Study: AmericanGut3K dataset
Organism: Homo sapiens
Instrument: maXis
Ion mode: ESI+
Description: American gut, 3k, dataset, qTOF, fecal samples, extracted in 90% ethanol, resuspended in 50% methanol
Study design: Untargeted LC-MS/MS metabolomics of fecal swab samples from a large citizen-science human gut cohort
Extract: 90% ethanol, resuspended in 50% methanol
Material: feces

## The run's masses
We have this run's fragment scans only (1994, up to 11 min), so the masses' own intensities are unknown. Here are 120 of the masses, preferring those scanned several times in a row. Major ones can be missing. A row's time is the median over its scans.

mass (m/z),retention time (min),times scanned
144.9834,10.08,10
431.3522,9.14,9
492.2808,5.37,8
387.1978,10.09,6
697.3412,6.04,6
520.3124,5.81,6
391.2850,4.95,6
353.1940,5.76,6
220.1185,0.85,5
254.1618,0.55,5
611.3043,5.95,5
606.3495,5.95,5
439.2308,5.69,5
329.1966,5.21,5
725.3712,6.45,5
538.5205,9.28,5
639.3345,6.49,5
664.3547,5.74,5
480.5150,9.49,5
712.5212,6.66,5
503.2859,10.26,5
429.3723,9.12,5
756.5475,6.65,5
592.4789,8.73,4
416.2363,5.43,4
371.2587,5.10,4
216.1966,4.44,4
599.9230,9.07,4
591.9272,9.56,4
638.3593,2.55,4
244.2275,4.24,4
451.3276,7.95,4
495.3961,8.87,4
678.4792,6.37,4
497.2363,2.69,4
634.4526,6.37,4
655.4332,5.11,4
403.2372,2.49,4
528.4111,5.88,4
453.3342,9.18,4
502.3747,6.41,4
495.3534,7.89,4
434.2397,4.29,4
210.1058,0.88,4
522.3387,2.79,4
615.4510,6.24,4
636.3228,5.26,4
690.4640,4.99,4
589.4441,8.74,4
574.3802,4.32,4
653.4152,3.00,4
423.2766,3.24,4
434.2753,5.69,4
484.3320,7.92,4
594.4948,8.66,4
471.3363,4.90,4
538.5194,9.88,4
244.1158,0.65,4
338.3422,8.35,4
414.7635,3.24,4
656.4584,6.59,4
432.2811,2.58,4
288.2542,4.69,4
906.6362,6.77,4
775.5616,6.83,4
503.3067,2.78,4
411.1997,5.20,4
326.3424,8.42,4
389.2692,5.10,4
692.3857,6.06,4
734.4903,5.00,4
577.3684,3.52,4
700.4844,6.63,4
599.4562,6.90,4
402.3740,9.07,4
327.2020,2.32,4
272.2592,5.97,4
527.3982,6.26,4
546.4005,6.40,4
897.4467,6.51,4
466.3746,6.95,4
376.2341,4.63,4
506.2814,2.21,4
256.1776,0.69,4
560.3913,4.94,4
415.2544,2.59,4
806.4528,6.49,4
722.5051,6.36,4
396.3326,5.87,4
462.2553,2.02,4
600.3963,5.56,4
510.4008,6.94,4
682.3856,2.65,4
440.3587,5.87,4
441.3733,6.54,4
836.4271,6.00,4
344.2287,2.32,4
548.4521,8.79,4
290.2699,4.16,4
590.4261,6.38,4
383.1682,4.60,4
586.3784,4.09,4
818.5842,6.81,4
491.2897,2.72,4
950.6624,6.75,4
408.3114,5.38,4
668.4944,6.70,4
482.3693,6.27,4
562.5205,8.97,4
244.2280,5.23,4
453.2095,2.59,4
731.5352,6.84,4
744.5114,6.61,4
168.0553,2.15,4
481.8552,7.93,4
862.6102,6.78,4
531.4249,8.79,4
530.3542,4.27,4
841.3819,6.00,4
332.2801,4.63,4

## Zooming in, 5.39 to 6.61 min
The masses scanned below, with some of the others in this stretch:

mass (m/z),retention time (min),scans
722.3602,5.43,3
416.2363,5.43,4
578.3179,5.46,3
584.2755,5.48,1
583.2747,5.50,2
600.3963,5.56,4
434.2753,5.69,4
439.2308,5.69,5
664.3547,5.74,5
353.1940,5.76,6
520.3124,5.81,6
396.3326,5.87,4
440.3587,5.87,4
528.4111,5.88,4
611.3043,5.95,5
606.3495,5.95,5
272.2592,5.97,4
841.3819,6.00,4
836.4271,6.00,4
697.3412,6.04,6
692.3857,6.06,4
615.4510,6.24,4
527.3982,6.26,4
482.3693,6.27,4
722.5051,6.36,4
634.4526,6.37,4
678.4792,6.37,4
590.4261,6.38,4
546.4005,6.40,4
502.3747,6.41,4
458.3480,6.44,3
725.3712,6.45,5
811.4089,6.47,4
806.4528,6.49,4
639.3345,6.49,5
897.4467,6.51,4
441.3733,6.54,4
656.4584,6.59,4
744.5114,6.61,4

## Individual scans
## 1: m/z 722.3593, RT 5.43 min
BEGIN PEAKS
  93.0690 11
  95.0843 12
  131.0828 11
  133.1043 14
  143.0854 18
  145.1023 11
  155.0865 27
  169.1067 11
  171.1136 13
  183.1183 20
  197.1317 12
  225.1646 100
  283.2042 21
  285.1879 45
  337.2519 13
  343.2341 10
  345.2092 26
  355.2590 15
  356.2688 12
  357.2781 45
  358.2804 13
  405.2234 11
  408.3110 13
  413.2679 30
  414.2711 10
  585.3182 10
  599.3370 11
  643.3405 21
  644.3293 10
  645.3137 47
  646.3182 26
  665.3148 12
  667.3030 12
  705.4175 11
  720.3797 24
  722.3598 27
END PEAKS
Ion formula probably C33H56NO16+. This scan alone may not settle the call. Estimated probability 0.73.
Peak assignments:
- 93.0690 C7H9+
- 95.0843 C7H11+
- 143.0854 C11H11+
- 197.1317 C15H17+
- 225.1646 C17H21+
- 283.2042 C20H27O+
- 337.2519 C24H33O+
- 345.2092 C24H27NO+•
- 356.2688 C24H36O2+•
- 357.2781 C24H37O2+
- 408.3110 C24H42NO4+
- 644.3293 C31H50NO13+
- 645.3137 C31H49O14+
- 646.3182 C31H50O14+•
- 667.3030 C29H49NO16+•
- 722.3598 C33H56NO16+ precursor

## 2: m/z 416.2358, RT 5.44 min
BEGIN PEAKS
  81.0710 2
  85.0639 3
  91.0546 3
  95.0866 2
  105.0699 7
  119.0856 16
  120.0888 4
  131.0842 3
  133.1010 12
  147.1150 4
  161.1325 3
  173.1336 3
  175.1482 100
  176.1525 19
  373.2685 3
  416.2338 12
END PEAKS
Tentatively Cc1cc(C(C)(C)C)cc(C)c1CN1CCN(c2ccc(S(N)(=O)=O)cc2)CC1 (C23H33N3O2S, [M+H]+). Estimated probability 0.52.
Possible structures for C23H33N3O2S [M+H]+ (probability):
- Cc1cc(C(C)(C)C)cc(C)c1CN1CCN(c2ccc(S(N)(=O)=O)cc2)CC1: 52%
- none of these: 48%
Peak assignments:
- 105.0699 C8H9+
- 119.0856 C9H11+
- 175.1482 C13H19+
- 416.2338 C23H34N3O2S+ precursor

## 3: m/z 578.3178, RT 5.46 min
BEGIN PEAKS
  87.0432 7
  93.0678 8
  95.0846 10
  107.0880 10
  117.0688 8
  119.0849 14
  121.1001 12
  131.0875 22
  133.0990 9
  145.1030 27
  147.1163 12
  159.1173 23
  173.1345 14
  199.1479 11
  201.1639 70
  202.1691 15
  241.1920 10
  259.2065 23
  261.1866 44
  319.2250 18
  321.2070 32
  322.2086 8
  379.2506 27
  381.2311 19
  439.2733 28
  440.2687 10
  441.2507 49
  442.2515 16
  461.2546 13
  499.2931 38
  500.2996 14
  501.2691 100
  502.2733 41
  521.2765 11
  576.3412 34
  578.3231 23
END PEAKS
Ion formula probably C27H48NO12+. This scan alone may not settle the call. Estimated probability 0.87.
Peak assignments:
- 87.0432 C4H7O2+
- 95.0846 C7H11+
- 117.0688 C9H9+
- 119.0849 C9H11+
- 121.1001 C9H13+
- 147.1163 C11H15+
- 159.1173 C12H15+
- 199.1479 C15H19+
- 201.1639 C15H21+
- 259.2065 C18H27O+
- 319.2250 C20H31O3+
- 321.2070 C19H29O4+
- 379.2506 C25H33NO2+•
- 381.2311 C24H31NO3+•
- 441.2507 C26H35NO5+•
- 461.2546 C26H37O7+
- 500.2996 C26H44O9+•
- 501.2691 C25H41O10+

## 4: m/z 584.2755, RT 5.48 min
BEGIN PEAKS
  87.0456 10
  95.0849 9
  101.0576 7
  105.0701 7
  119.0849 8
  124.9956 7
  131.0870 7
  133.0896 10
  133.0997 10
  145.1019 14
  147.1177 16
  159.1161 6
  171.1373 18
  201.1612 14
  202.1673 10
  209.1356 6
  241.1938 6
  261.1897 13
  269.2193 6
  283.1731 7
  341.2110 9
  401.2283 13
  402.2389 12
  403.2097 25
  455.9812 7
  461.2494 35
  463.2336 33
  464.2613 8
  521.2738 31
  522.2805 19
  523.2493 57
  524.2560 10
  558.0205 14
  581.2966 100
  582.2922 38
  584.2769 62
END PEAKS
Ion formula probably C27H44NaO12+. The selected precursor is its M+1 isotope peak. Estimated probability 0.74.

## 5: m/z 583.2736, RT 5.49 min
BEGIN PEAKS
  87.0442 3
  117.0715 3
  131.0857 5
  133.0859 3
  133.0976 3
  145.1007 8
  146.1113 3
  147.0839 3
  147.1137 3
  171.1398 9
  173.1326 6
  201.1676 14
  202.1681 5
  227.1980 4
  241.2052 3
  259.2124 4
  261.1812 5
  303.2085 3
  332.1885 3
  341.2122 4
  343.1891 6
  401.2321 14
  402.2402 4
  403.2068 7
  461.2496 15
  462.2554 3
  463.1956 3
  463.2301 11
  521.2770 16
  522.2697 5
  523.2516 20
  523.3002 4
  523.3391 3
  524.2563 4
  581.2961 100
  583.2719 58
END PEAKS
Ion formula probably C27H44NaO12+. This scan alone may not settle the call.

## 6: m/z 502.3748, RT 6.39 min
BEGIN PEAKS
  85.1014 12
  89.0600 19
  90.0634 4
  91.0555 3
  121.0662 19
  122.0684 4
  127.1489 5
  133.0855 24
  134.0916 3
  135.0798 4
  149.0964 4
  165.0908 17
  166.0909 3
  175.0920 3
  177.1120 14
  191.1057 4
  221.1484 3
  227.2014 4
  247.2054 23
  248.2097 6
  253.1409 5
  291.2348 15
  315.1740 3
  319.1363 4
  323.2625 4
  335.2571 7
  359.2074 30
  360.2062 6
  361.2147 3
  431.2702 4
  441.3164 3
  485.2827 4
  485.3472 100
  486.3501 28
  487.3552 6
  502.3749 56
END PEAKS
C27H52NO7+; most likely C27H48O7 as [M+NH4]+. No structure assigned. Estimated probability 0.86. Likely class: Benzene and substituted derivatives.
Possible structures for C27H48O7 [M+NH4]+ (probability):
- CCCCCCC(C)(C)c1ccc(OCCOCCOCCOCCOCCOCCO)cc1: 13%
- CCCCCCCCCc1ccc(OCCOCCOCCOCCOCCOCCO)cc1: 12%
- none of these: 75%
Peak assignments:
- 85.1014 C6H13+
- 127.1489 C9H19+
- 135.0798 C9H11O+
- 149.0964 C10H13O+
- 165.0908 C10H13O2+
- 191.1057 C12H15O2+
- 247.2054 C17H27O+
- 359.2074 C18H31O7+
- 485.3472 C27H49O7+
- 502.3749 C27H52NO7+ precursor

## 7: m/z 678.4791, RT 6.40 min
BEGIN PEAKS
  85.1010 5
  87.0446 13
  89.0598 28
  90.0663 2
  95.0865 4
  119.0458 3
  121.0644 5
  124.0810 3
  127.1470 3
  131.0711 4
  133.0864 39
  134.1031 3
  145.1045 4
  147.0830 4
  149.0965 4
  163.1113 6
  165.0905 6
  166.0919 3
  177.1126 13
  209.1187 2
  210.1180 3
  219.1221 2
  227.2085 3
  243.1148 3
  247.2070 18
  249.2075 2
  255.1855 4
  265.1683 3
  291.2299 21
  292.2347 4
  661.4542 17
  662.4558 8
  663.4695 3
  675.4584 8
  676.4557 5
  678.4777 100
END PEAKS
Tentatively CCCCCCCCCc1ccc(OCCOCCOCCOCCOCCOCCOCCOCCOCCOCCO)cc1 or a related isomer (C35H64O11, [M+NH4]+). Estimated probability 0.51.
Possible structures for C35H64O11 [M+NH4]+ (probability):
- CCCCCCCCCc1ccc(OCCOCCOCCOCCOCCOCCOCCOCCOCCOCCO)cc1: 17%
- CCCCCCC(C)(C)c1ccc(OCCOCCOCCOCCOCCOCCOCCOCCOCCOCCO)cc1: 14%
- CC(C)CC(C)CC(C)c1ccc(OCCOCCOCCOCCOCCOCCOCCOCCOCCOCCO)cc1: 6%
- none of these: 63%
Peak assignments:
- 85.1010 C6H13+
- 87.0446 C4H7O2+
- 89.0598 C4H9O2+
- 121.0644 C8H9O+
- 127.1470 C9H19+
- 149.0965 C10H13O+
- 163.1113 C11H15O+
- 165.0905 C10H13O2+
- 219.1221 C10H19O5+
- 243.1148 C19H15+
- 291.2299 C19H31O2+
- 661.4542 C35H65O11+
- 678.4777 C35H68NO11+ precursor

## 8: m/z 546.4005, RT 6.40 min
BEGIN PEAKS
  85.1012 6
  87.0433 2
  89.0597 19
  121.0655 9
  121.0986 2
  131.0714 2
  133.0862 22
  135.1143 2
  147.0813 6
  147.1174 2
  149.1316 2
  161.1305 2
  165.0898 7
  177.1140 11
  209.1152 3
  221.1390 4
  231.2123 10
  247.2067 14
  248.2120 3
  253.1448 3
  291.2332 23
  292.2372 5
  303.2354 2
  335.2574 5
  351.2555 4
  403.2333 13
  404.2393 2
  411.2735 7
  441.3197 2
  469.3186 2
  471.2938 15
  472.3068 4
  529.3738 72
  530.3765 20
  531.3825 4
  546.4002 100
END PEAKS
C29H56NO8+; most likely C29H52O8 as [M+NH4]+. No structure assigned. Estimated probability 0.89.
Possible structures for C29H52O8 [M+NH4]+ (probability):
- CCCCCCC(C)(C)c1ccc(OCCOCCOCCOCCOCCOCCOCCO)cc1: 21%
- CCCCCCCCCc1ccc(OCCOCCOCCOCCOCCOCCOCCO)cc1: 12%
- none of these: 67%
Peak assignments:
- 85.1012 C6H13+
- 121.0655 C8H9O+
- 165.0898 C10H13O2+
- 247.2067 C17H27O+
- 403.2333 C20H35O8+
- 529.3738 C29H53O8+
- 546.4002 C29H56NO8+ precursor

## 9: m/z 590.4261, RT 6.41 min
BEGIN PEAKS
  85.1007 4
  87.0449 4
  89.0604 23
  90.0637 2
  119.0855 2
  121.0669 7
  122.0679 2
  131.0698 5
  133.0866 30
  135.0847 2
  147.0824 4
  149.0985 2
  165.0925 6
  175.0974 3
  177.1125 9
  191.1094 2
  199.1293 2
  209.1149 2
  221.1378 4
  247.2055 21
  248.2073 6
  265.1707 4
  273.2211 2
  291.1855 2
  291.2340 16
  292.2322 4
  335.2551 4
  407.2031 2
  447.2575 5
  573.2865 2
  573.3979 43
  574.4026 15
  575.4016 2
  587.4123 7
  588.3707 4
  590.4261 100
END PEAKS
C31H60NO9+; most likely C31H56O9 as [M+NH4]+. No structure assigned. Estimated probability 0.78.
Possible structures for C31H56O9 [M+NH4]+ (probability):
- CCCCCCC(C)(C)c1ccc(OCCOCCOCCOCCOCCOCCOCCOCCO)cc1: 19%
- CCCCCCCCCc1ccc(OCCOCCOCCOCCOCCOCCOCCOCCO)cc1: 18%
- none of these: 63%
Peak assignments:
- 85.1007 C6H13+
- 119.0855 C9H11+
- 131.0698 C6H11O3+
- 247.2055 C17H27O+
- 273.2211 C19H29O+
- 447.2575 C22H39O9+
- 573.3979 C31H57O9+
- 590.4261 C31H60NO9+ precursor

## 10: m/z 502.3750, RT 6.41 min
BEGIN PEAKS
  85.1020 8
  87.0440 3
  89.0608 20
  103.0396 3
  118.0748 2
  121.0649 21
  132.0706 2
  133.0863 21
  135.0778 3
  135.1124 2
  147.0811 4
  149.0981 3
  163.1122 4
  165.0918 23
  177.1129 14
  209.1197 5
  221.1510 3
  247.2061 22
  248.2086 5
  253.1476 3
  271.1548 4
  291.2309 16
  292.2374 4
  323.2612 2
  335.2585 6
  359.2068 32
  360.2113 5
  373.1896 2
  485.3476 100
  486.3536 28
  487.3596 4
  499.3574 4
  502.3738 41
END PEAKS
C27H52NO7+; most likely C27H48O7 as [M+NH4]+. No structure assigned. Estimated probability 0.87.
Possible structures for C27H48O7 [M+NH4]+ (probability):
- CCCCCCC(C)(C)c1ccc(OCCOCCOCCOCCOCCOCCO)cc1: 13%
- CCCCCCCCCc1ccc(OCCOCCOCCOCCOCCOCCO)cc1: 12%
- none of these: 75%
Peak assignments:
- 85.1020 C6H13+
- 121.0649 C8H9O+
- 247.2061 C17H27O+
- 359.2068 C18H31O7+
- 485.3476 C27H49O7+
- 502.3738 C27H52NO7+ precursor

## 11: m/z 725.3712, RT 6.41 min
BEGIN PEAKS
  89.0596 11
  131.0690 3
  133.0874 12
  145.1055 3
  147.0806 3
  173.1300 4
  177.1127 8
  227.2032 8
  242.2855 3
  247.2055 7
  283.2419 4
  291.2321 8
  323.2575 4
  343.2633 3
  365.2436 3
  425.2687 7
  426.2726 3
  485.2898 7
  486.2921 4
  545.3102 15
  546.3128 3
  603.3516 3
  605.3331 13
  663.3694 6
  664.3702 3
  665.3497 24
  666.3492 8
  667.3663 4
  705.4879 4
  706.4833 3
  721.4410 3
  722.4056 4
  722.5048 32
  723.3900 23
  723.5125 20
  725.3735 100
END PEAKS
Ion formula probably C35H58NaO14+. This scan alone may not settle the call.

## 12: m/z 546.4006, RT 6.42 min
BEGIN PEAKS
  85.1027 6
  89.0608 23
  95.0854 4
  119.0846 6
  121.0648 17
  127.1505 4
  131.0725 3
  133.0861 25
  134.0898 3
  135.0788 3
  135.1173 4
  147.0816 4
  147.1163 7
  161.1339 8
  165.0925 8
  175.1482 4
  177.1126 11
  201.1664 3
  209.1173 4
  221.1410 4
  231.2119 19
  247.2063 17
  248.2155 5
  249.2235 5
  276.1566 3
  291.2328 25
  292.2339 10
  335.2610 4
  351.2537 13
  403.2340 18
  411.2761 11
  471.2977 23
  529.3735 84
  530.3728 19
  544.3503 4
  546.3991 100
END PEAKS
C29H56NO8+; most likely C29H52O8 as [M+NH4]+. No structure assigned. Estimated probability 0.88.
Possible structures for C29H52O8 [M+NH4]+ (probability):
- CCCCCCC(C)(C)c1ccc(OCCOCCOCCOCCOCCOCCOCCO)cc1: 21%
- CCCCCCCCCc1ccc(OCCOCCOCCOCCOCCOCCOCCO)cc1: 12%
- none of these: 67%
Peak assignments:
- 95.0854 C7H11+
- 119.0846 C9H11+
- 121.0648 C8H9O+
- 135.1173 C10H15+
- 147.1163 C11H15+
- 175.1482 C13H19+
- 209.1173 C12H17O3+
- 247.2063 C17H27O+
- 291.2328 C19H31O2+
- 403.2340 C20H35O8+
- 529.3735 C29H53O8+
- 546.3991 C29H56NO8+ precursor

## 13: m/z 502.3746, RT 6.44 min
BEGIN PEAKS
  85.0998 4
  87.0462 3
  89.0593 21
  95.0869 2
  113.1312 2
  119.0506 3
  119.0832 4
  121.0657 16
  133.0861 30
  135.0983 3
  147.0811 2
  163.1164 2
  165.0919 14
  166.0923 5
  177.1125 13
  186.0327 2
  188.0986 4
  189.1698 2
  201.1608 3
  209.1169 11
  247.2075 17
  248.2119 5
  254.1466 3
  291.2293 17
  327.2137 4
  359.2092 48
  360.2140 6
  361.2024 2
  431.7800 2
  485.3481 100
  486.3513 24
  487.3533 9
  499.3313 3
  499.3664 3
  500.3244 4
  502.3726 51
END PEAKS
Ion formula probably C27H52NO7+. This scan alone may not settle the call. Estimated probability 0.82.
Possible structures for C27H48O7 [M+NH4]+ (probability):
- CCCCCCCCCc1ccc(OCCOCCOCCOCCOCCOCCO)cc1: 27%
- CCCCCCCCCc1ccccc1OCCOCCOCCOCCOCCOCCO: 21%
- none of these: 52%
Peak assignments:
- 209.1169 C12H17O3+
- 485.3481 C27H49O7+
- 502.3726 C27H52NO7+ precursor

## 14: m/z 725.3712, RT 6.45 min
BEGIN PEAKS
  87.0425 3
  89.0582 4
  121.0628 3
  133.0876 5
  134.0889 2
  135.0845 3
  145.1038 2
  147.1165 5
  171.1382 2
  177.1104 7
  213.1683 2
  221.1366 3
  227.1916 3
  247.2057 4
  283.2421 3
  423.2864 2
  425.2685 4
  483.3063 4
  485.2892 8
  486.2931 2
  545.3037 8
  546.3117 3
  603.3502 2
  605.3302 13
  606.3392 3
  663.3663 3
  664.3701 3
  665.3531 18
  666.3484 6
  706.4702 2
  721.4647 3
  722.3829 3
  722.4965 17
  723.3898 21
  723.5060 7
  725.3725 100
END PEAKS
Ion formula probably C35H58NaO14+. This scan alone may not settle the call.

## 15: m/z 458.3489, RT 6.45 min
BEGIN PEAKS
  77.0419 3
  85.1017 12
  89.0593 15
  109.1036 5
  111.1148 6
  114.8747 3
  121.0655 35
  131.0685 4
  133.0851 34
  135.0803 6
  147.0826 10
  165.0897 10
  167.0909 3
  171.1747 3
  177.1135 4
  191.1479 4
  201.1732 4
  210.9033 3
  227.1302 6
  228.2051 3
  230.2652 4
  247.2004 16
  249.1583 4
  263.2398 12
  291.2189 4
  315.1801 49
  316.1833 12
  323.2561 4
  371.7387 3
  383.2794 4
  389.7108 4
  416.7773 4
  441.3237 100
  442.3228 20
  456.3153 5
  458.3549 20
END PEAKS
C25H48NO6+; most likely C25H44O6 as [M+NH4]+. No structure assigned.

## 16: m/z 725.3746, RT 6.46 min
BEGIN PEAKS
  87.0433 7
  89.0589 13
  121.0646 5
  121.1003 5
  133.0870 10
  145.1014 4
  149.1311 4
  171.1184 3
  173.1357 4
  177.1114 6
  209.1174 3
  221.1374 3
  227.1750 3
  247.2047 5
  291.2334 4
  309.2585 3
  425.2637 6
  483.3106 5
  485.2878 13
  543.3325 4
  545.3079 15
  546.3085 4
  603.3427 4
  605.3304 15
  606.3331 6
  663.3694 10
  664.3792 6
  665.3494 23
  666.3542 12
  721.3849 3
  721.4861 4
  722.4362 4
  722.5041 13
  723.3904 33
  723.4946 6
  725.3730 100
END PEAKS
Ion formula probably C35H58NaO14+. This scan alone may not settle the call. Estimated probability 0.69.
Peak assignments:
- 87.0433 C4H7O2+
- 89.0589 C4H9O2+
- 121.0646 C8H9O+
- 121.1003 C9H13+
- 145.1014 C11H13+
- 149.1311 C11H17+
- 209.1174 C12H17O3+
- 221.1374 C10H21O5+
- 247.2047 C17H27O+
- 309.2585 C23H33+
- 425.2637 C25H38NaO4+
- 485.2878 C27H42NaO6+
- 543.3325 C32H47O7+
- 545.3079 C29H46NaO8+
- 663.3694 C34H56NaO11+
- 664.3792 C34H57NaO11+•
- 665.3494 C33H54NaO12+
- 666.3542 C33H55NaO12+•
- 725.3730 C35H58NaO14+ precursor

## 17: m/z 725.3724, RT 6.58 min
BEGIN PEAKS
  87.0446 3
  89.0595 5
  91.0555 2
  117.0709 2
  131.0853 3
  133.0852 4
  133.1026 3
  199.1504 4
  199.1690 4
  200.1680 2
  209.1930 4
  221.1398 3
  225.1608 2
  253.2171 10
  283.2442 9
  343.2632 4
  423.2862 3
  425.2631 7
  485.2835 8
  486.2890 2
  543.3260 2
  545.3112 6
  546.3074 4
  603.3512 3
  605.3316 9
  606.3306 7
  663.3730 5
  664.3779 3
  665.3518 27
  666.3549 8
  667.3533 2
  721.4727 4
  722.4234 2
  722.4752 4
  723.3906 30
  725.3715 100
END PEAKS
Ion formula probably C35H58NaO14+. This scan alone may not settle the call. Estimated probability 0.79.
Peak assignments:
- 87.0446 C4H7O2+
- 89.0595 C4H9O2+
- 131.0853 C10H11+
- 199.1690 C12H23O2+
- 253.2171 C16H29O2+
- 343.2632 C23H35O2+
- 423.2862 C26H40NaO3+
- 425.2631 C25H38NaO4+
- 485.2835 C27H42NaO6+
- 543.3260 C30H48NaO7+
- 663.3730 C34H56NaO11+
- 725.3715 C35H58NaO14+ precursor

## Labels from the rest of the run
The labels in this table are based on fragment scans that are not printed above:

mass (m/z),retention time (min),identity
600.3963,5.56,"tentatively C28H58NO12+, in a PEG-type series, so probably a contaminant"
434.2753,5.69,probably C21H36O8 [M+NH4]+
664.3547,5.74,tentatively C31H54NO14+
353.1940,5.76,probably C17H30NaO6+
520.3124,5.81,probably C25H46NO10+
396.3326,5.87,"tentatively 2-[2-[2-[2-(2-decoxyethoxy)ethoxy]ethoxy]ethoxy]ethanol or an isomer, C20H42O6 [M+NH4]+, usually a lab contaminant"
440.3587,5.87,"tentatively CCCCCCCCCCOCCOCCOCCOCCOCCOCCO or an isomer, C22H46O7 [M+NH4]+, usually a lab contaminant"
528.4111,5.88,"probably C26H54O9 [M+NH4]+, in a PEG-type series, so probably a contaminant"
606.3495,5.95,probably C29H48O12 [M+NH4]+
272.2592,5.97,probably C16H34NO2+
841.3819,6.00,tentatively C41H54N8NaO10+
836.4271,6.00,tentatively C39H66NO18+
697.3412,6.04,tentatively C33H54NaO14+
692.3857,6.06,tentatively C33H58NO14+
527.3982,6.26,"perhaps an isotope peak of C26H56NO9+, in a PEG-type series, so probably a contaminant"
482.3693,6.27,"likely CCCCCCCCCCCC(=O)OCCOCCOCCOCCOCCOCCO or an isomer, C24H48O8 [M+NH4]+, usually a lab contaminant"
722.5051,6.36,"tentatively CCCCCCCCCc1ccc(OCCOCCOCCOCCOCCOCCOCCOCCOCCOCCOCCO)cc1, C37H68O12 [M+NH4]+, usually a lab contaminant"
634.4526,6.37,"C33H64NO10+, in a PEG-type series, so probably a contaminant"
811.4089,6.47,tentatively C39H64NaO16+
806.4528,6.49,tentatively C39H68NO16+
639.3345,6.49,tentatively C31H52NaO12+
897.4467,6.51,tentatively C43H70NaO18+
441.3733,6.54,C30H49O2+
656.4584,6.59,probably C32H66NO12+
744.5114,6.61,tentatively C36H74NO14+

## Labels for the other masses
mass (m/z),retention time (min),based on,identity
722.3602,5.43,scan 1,tentatively C33H56NO16+
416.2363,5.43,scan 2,"tentatively Cc1cc(C(C)(C)C)cc(C)c1CN1CCN(c2ccc(S(N)(=O)=O)cc2)CC1, C23H33N3O2S [M+H]+"
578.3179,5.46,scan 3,tentatively C27H48NO12+
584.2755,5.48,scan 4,perhaps an isotope peak of C27H44NaO12+
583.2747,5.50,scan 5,tentatively C27H44NaO12+
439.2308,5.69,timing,probably [M+Na]+ of the molecule that gives 434.2753 (C21H36O8)
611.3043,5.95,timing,probably [M+Na]+ of the molecule that gives 606.3495 (C29H48O12)
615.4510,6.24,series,"likely a PEG-type polymer or detergent, in a series with steps of C2H4O"
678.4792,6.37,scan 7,"tentatively CCCCCCCCCc1ccc(OCCOCCOCCOCCOCCOCCOCCOCCOCCOCCO)cc1 or an isomer, C35H64O11 [M+NH4]+, usually a lab contaminant"
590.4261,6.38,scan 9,"probably C31H56O9 [M+NH4]+, in a PEG-type series, so probably a contaminant"
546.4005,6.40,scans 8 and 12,"probably C29H52O8 [M+NH4]+, in a PEG-type series, so probably a contaminant"
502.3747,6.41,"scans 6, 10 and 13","probably C27H48O7 [M+NH4]+, in a PEG-type series, so probably a contaminant"
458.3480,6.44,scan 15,"probably C25H44O6 [M+NH4]+, in a PEG-type series, so probably a contaminant"
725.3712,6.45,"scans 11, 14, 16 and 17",tentatively C35H58NaO14+

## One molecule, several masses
- At 5.69 min, 2 masses probably come from one molecule, C21H36O8: 434.2753 [M+NH4]+ and 439.2308 [M+Na]+.
- At 5.95 min, 2 masses probably come from one molecule, C29H48O12: 606.3495 [M+NH4]+ and 611.3043 [M+Na]+.